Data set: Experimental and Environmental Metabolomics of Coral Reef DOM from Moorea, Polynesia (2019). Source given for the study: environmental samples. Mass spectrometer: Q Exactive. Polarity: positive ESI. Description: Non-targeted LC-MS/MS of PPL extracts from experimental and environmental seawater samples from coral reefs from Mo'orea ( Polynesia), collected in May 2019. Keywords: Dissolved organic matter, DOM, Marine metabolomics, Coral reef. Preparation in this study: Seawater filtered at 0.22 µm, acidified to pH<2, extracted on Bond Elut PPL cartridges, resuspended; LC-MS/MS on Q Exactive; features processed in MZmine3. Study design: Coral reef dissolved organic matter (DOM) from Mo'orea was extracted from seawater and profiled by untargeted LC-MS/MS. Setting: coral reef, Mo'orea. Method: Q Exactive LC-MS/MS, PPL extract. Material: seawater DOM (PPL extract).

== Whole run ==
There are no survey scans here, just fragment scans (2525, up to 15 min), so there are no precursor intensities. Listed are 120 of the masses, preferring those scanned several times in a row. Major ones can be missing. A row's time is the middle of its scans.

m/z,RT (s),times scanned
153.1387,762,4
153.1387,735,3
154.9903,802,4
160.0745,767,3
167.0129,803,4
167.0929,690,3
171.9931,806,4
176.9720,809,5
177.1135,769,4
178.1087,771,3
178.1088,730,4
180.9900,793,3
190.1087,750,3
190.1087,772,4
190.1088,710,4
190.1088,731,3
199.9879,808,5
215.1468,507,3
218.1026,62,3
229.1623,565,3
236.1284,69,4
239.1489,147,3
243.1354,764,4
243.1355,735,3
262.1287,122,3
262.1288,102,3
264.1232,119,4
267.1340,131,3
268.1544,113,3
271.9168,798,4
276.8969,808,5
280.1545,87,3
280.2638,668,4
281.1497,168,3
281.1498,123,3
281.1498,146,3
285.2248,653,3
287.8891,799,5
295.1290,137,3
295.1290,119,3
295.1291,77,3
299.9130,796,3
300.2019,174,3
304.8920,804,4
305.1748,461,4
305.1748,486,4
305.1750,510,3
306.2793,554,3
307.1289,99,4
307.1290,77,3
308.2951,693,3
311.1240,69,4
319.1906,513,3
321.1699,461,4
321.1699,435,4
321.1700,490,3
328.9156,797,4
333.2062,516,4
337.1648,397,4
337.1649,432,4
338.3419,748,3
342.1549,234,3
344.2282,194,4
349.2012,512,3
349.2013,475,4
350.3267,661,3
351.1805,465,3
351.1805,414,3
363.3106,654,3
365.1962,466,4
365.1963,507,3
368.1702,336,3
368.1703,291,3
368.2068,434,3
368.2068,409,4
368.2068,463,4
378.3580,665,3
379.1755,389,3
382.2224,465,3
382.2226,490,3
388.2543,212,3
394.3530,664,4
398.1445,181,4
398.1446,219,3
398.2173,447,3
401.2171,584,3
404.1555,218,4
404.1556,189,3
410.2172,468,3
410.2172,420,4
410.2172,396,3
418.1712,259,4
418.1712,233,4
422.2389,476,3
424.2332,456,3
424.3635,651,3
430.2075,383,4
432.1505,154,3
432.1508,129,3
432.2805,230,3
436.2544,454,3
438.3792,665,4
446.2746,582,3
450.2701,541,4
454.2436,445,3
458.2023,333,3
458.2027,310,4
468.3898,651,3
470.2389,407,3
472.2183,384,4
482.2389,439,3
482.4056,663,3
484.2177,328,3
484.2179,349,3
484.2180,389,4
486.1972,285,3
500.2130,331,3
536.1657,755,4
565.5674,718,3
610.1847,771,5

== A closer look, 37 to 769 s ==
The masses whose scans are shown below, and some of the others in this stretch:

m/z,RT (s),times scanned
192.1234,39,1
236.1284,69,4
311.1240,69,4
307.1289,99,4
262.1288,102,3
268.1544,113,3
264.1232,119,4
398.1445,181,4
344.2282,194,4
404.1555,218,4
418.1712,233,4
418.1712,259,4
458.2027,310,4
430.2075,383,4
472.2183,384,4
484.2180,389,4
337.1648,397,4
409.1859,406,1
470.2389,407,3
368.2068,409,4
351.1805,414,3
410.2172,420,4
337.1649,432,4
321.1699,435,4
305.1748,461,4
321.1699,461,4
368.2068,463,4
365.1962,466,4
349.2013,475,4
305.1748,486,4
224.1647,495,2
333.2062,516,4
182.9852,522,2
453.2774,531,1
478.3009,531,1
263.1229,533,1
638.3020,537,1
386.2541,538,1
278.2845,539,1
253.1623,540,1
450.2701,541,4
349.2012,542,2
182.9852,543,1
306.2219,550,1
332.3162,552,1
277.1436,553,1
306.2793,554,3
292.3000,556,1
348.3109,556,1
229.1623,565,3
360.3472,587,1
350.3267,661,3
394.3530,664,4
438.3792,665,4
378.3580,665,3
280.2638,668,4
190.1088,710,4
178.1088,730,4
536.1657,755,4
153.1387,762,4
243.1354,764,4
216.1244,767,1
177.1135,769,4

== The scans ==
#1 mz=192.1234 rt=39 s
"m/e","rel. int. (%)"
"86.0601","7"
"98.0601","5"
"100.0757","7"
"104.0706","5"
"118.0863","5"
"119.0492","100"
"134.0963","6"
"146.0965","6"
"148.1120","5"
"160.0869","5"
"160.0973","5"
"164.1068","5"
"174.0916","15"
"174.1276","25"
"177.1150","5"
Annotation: Ion formula C8H18NO4+; adduct and structure open. This scan alone may not settle the call.

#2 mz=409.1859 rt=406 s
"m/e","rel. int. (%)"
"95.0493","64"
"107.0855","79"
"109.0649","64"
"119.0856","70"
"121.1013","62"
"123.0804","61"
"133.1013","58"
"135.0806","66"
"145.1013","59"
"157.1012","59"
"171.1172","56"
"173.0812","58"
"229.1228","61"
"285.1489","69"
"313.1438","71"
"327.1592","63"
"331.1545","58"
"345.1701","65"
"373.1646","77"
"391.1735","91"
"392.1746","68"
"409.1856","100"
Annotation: Likely formula C21H28O8 ([M+H]+, ion C21H29O8+). Confidence 0.94.
Assigned peaks:
95.0493: C6H7O+
107.0855: C8H11+
109.0649: C7H9O+
119.0856: C9H11+
121.1013: C9H13+
123.0804: C8H11O+
133.1013: C10H13+
135.0806: C9H11O+
145.1013: C11H13+
157.1012: C12H13+
171.1172: C13H15+
173.0812: C8H13O4+
229.1228: C15H17O2+
285.1489: C18H21O3+
313.1438: C19H21O4+
327.1592: C20H23O4+
331.1545: C19H23O5+
345.1701: C20H25O5+
373.1646: C21H25O6+
409.1856: C21H29O8+ (precursor)

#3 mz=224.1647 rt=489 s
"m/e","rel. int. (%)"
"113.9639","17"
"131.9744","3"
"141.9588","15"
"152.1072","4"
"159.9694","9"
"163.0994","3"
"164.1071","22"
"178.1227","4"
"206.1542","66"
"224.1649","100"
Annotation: Likely formula C13H21NO2 ([M+H]+, ion C13H22NO2+). Confidence 0.86.
Assigned peaks:
152.1072: C9H14NO+
164.1071: C10H14NO+
178.1227: C11H16NO+
206.1542: C13H20NO+
224.1649: C13H22NO2+ (precursor)

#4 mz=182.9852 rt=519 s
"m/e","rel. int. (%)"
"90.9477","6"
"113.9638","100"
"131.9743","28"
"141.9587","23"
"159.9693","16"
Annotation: Reads as inorganic or metal-containing ion. Confidence 0.80.

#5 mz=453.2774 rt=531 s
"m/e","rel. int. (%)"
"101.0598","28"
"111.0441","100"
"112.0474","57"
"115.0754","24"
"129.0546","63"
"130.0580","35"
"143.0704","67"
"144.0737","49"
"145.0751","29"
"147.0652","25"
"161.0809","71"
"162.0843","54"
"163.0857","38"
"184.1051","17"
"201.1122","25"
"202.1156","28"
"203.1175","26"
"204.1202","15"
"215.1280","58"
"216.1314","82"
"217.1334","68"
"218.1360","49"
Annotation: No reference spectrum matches. No formula scored well. Small ions: 161.0809 C7H13O4+, 147.0652 C6H11O4+, 143.0704 C7H11O3+, 129.0546 C6H9O3+, 115.0754 C6H11O2+, 111.0441 C6H7O2+, 101.0598 C5H9O2+.

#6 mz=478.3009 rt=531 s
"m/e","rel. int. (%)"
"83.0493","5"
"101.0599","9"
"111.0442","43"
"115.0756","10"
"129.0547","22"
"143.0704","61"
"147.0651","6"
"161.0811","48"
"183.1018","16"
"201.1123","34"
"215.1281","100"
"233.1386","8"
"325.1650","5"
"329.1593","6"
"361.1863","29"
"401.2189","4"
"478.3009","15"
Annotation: Likely formula C23H40O9 ([M+NH4]+, ion C23H44NO9+). Confidence 0.89.
Assigned peaks:
83.0493: C5H7O+
101.0599: C5H9O2+
111.0442: C6H7O2+
115.0756: C6H11O2+
129.0547: C6H9O3+
143.0704: C7H11O3+
147.0651: C6H11O4+
161.0811: C7H13O4+
183.1018: C10H15O3+
201.1123: C10H17O4+
215.1281: C11H19O4+
233.1386: C11H21O5+
361.1863: C17H29O8+
478.3009: C23H44NO9+ (precursor)

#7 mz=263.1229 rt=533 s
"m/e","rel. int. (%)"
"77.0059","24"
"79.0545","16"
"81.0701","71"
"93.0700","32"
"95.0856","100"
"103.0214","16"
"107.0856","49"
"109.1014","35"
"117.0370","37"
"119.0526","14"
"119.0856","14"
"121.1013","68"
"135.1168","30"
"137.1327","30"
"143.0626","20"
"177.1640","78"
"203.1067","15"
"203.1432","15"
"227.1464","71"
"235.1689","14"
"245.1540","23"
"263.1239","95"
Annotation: Ion formula probably C13H24ClOS+. Confidence 0.53.
Assigned peaks:
77.0059: C2H5OS+
79.0545: C6H7+
81.0701: C6H9+
93.0700: C7H9+
95.0856: C7H11+
103.0214: C4H7OS+
107.0856: C8H11+
109.1014: C8H13+
117.0370: C5H9OS+
119.0526: C5H11OS+
119.0856: C9H11+
121.1013: C9H13+
135.1168: C10H15+
137.1327: C10H17+
143.0626: C8H12Cl+
177.1640: C13H21+
227.1464: C13H23OS+
263.1239: C13H24ClOS+ (precursor)

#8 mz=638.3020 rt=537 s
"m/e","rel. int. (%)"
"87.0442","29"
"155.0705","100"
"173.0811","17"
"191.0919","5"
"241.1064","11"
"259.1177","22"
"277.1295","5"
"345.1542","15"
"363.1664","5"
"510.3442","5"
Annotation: [M+NH4]+ of C28H44O15, probably CC(O)CC(=O)OC(C)CC(=O)OC(C)CC(=O)OC(C)CC(=O)OC(C)CC(=O)OC(C)CC(=O)OC(C)CC(=O)O. Confidence 0.73. Likely class: Carboxylic acids and derivatives.
Candidates for C28H44O15 [M+NH4]+, with the chance of each:
CC(O)CC(=O)OC(C)CC(=O)OC(C)CC(=O)OC(C)CC(=O)OC(C)CC(=O)OC(C)CC(=O)OC(C)CC(=O)O: 0.73
not listed: 0.27
Assigned peaks:
87.0442: C4H7O2+
155.0705: C8H11O3+
173.0811: C8H13O4+
191.0919: C8H15O5+
241.1064: C12H17O5+
259.1177: C12H19O6+
345.1542: C16H25O8+
363.1664: C16H27O9+

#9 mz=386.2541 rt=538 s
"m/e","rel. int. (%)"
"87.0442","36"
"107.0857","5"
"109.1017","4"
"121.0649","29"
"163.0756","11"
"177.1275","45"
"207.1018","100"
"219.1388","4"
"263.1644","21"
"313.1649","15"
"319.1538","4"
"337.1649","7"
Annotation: [M+NH4]+ of C20H32O6, probably Cc1cc(CCC(=O)OCCOCCOCCO)cc(C(C)(C)C)c1O. Confidence 0.77.
Candidates for C20H32O6 [M+NH4]+, with the chance of each:
Cc1cc(CCC(=O)OCCOCCOCCO)cc(C(C)(C)C)c1O: 0.77
not listed: 0.23
Assigned peaks:
87.0442: C4H7O2+
107.0857: C8H11+
109.1017: C8H13+
121.0649: C8H9O+
163.0756: C10H11O2+
177.1275: C12H17O+ from *Cc1cc(C)c(O)c(C(C)(C)C)c1
207.1018: C12H15O3+
313.1649: C16H25O6+ from *c1cc(CCC(=O)OCCOCCOCCO)cc(C)c1O

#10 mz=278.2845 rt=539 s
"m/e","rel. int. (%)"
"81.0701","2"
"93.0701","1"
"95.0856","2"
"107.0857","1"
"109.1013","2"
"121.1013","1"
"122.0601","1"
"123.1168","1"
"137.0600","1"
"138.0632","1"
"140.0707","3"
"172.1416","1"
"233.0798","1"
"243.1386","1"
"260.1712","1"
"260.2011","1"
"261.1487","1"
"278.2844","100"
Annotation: Ion formula probably C19H36N+.

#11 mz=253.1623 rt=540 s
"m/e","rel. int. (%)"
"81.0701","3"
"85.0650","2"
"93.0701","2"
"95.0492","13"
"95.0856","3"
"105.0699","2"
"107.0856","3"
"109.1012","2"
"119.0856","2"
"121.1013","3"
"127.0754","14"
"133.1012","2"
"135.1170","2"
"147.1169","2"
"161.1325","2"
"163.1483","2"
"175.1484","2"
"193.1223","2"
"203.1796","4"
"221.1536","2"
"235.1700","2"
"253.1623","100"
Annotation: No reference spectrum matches. No formula scored well. Small ions: 163.1483 C12H19+, 161.1325 C12H17+, 147.1169 C11H15+, 135.1170 C10H15+, 133.1012 C10H13+, 121.1013 C9H13+, 119.0856 C9H11+, 109.1012 C8H13+, 107.0856 C8H11+, 105.0699 C8H9+, 95.0856 C7H11+, 95.0492 C6H7O+, 93.0701 C7H9+, 85.0650 C5H9O+, 81.0701 C6H9+.

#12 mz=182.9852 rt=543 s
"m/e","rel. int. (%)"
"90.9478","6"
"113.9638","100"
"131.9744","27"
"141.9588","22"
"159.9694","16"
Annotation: Reads as inorganic or metal-containing ion. Confidence 0.80.

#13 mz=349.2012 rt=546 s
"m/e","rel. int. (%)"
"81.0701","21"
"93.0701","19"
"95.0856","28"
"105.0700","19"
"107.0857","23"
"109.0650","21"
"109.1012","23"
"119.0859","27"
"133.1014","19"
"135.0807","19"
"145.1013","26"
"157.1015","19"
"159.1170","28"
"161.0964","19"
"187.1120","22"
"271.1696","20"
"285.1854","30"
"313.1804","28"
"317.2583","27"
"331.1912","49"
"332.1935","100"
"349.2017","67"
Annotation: Likely formula C20H28O5 ([M+H]+, ion C20H29O5+). Confidence 0.84.
Assigned peaks:
81.0701: C6H9+
93.0701: C7H9+
95.0856: C7H11+
105.0700: C8H9+
107.0857: C8H11+
109.0650: C7H9O+
109.1012: C8H13+
119.0859: C9H11+
133.1014: C10H13+
135.0807: C9H11O+
145.1013: C11H13+
157.1015: C12H13+
159.1170: C12H15+
161.0964: C11H13O+
187.1120: C13H15O+
271.1696: C18H23O2+
285.1854: C19H25O2+
313.1804: C20H25O3+
331.1912: C20H27O4+
349.2017: C20H29O5+ (precursor)

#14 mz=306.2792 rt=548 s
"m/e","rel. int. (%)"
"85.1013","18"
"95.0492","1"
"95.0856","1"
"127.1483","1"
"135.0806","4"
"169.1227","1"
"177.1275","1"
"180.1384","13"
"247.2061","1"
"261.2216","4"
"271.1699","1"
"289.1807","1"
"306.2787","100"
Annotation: Likely formula C20H35NO ([M+H]+, ion C20H36NO+). Confidence 0.80. Likely class: Benzene and substituted derivatives.
Assigned peaks:
85.1013: C6H13+
95.0492: C6H7O+
95.0856: C7H11+
127.1483: C9H19+
135.0806: C9H11O+
177.1275: C12H17O+
180.1384: C11H18NO+
247.2061: C17H27O+
261.2216: C18H29O+
306.2787: C20H36NO+ (precursor)

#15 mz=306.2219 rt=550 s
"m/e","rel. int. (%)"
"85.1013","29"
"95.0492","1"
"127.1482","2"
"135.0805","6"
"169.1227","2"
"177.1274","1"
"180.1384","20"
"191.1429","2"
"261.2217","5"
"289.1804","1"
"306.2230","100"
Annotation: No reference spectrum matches. No formula scored well. Small ions: 127.1482 C9H19+, 85.1013 C6H13+.

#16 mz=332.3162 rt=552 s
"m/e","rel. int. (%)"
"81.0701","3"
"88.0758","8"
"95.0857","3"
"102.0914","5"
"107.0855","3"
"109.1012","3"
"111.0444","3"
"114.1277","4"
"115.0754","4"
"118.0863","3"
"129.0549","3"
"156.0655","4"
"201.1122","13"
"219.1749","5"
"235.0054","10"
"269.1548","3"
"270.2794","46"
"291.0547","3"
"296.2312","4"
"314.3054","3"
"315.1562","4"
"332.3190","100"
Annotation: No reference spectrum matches. Tentative formulas, best first: C19H42NO3+ 0.76. Assuming C19H42NO3+: peaks explained: 314.3054 C19H40NO2+, 270.2794 C17H36NO+, 118.0863 C5H12NO2+, 115.0754 C6H11O2+, 114.1277 C7H16N+, 109.1012 C8H13+, 107.0855 C8H11+, 102.0914 C5H12NO+, 95.0857 C7H11+, 88.0758 C4H10NO+, 81.0701 C6H9+.

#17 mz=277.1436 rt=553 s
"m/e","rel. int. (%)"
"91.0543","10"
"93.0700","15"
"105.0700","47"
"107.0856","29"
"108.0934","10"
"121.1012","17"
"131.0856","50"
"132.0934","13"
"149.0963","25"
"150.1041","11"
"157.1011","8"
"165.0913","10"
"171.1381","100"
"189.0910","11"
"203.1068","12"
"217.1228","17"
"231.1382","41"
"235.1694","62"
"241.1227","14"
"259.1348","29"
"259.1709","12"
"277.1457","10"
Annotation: Ion formula C16H21O4+; adduct and structure open. Confidence 1.00.
Assigned peaks:
91.0543: C7H7+
93.0700: C7H9+
105.0700: C8H9+
107.0856: C8H11+
121.1012: C9H13+
131.0856: C10H11+
132.0934: C10H12+•
149.0963: C10H13O+
150.1041: C10H14O+•
157.1011: C12H13+
165.0913: C10H13O2+
189.0910: C12H13O2+
203.1068: C13H15O2+
217.1228: C14H17O2+
231.1382: C15H19O2+
241.1227: C16H17O2+
277.1457: C16H21O4+ (precursor)

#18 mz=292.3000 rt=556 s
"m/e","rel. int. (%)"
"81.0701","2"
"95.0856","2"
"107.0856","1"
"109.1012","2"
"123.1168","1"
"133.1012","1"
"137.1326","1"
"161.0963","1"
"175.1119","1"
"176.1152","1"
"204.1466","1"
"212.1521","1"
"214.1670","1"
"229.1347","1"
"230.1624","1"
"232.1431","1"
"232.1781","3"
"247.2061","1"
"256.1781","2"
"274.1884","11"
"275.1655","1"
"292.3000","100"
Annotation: Ion formula C20H38N+; adduct and structure open. This scan alone may not settle the call.

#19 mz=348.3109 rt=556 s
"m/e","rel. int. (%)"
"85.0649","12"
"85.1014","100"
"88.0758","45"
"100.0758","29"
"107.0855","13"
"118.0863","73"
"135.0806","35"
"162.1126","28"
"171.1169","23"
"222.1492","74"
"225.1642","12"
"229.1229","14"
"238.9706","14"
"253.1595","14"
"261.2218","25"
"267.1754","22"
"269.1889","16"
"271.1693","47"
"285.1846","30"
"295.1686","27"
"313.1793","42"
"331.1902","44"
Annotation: Ion formula C19H42NO4+; adduct and structure open. This scan alone may not settle the call.

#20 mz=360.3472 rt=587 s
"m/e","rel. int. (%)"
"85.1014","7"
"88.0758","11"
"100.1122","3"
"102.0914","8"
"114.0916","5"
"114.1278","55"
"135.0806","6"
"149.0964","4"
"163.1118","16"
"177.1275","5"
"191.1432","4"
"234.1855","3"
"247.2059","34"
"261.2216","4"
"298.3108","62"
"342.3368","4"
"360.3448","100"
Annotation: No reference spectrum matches. No formula scored well. Small ions: 149.0964 C10H13O+, 135.0806 C9H11O+, 114.1278 C7H16N+, 114.0916 C6H12NO+, 102.0914 C5H12NO+, 88.0758 C4H10NO+, 85.1014 C6H13+.

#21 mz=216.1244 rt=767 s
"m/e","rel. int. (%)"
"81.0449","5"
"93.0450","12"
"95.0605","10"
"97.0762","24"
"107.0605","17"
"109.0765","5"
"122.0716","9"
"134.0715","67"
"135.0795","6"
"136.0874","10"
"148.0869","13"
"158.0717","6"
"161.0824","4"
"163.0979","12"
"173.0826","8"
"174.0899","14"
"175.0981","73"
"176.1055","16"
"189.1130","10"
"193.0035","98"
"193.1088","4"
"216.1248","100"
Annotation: Ion formula C11H14N5+; adduct and structure open. Confidence 1.00.
Assigned peaks:
81.0449: C4H5N2+
93.0450: C5H5N2+
95.0605: C5H7N2+
97.0762: C5H9N2+
107.0605: C6H7N2+
109.0765: C6H9N2+
122.0716: C6H8N3+
134.0715: C7H8N3+
136.0874: C7H10N3+
148.0869: C8H10N3+
158.0717: C9H8N3+
161.0824: C8H9N4+
163.0979: C8H11N4+
173.0826: C9H9N4+
174.0899: C9H10N4+•
175.0981: C9H11N4+
176.1055: C9H12N4+•
189.1130: C10H13N4+
216.1248: C11H14N5+ (precursor)

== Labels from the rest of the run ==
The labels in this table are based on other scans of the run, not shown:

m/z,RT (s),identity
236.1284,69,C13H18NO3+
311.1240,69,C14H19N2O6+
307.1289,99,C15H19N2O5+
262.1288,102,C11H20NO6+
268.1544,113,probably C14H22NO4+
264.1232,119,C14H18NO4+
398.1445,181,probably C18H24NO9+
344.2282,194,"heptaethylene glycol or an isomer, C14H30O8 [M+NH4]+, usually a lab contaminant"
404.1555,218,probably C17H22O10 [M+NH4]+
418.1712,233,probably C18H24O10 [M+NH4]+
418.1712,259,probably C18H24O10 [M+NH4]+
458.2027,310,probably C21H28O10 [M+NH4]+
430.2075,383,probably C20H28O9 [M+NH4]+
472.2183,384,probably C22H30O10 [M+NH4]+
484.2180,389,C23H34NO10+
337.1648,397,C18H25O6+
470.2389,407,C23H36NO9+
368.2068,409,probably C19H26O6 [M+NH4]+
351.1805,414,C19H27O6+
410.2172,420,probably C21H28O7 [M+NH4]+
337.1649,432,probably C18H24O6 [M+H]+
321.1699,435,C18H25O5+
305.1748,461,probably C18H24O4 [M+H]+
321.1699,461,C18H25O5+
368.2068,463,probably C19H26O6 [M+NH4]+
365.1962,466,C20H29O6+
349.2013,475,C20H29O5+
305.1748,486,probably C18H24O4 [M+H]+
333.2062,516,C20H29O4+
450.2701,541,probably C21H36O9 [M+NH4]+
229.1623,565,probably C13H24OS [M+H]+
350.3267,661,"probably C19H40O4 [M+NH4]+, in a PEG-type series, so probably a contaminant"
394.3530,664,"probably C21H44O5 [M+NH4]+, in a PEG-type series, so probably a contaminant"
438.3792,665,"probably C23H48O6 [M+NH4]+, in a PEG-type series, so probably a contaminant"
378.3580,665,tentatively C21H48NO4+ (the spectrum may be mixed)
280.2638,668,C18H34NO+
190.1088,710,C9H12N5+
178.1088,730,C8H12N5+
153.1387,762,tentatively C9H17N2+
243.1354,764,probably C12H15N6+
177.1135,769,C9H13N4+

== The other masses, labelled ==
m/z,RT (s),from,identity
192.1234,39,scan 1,probably C8H18NO4+
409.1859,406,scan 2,probably C21H28O8 [M+H]+
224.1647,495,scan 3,probably C13H21NO2 [M+H]+
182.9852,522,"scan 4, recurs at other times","probably an inorganic or metal-containing ion (perhaps background, or a peak's tail)"
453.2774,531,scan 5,unassigned
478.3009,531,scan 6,probably C23H40O9 [M+NH4]+
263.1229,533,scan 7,tentatively C13H24ClOS+
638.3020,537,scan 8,"likely CC(O)CC(=O)OC(C)CC(=O)OC(C)CC(=O)OC(C)CC(=O)OC(C)CC(=O)OC(C)CC(=O)OC(C)CC(=O)O, C28H44O15 [M+NH4]+, usually a lab contaminant"
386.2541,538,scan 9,"likely Cc1cc(CCC(=O)OCCOCCOCCO)cc(C(C)(C)C)c1O, C20H32O6 [M+NH4]+, usually a lab contaminant"
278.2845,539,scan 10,tentatively C19H36N+
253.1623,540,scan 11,unassigned
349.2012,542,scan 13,probably C20H28O5 [M+H]+
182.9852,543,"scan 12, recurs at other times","probably an inorganic or metal-containing ion (perhaps background, or a peak's tail)"
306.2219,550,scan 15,unassigned
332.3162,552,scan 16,unassigned
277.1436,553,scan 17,C16H21O4+
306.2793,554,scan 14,probably C20H35NO [M+H]+
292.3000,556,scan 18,probably C20H38N+
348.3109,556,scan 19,probably C19H42NO4+
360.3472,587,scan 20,unassigned
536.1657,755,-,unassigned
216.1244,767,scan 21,C11H14N5+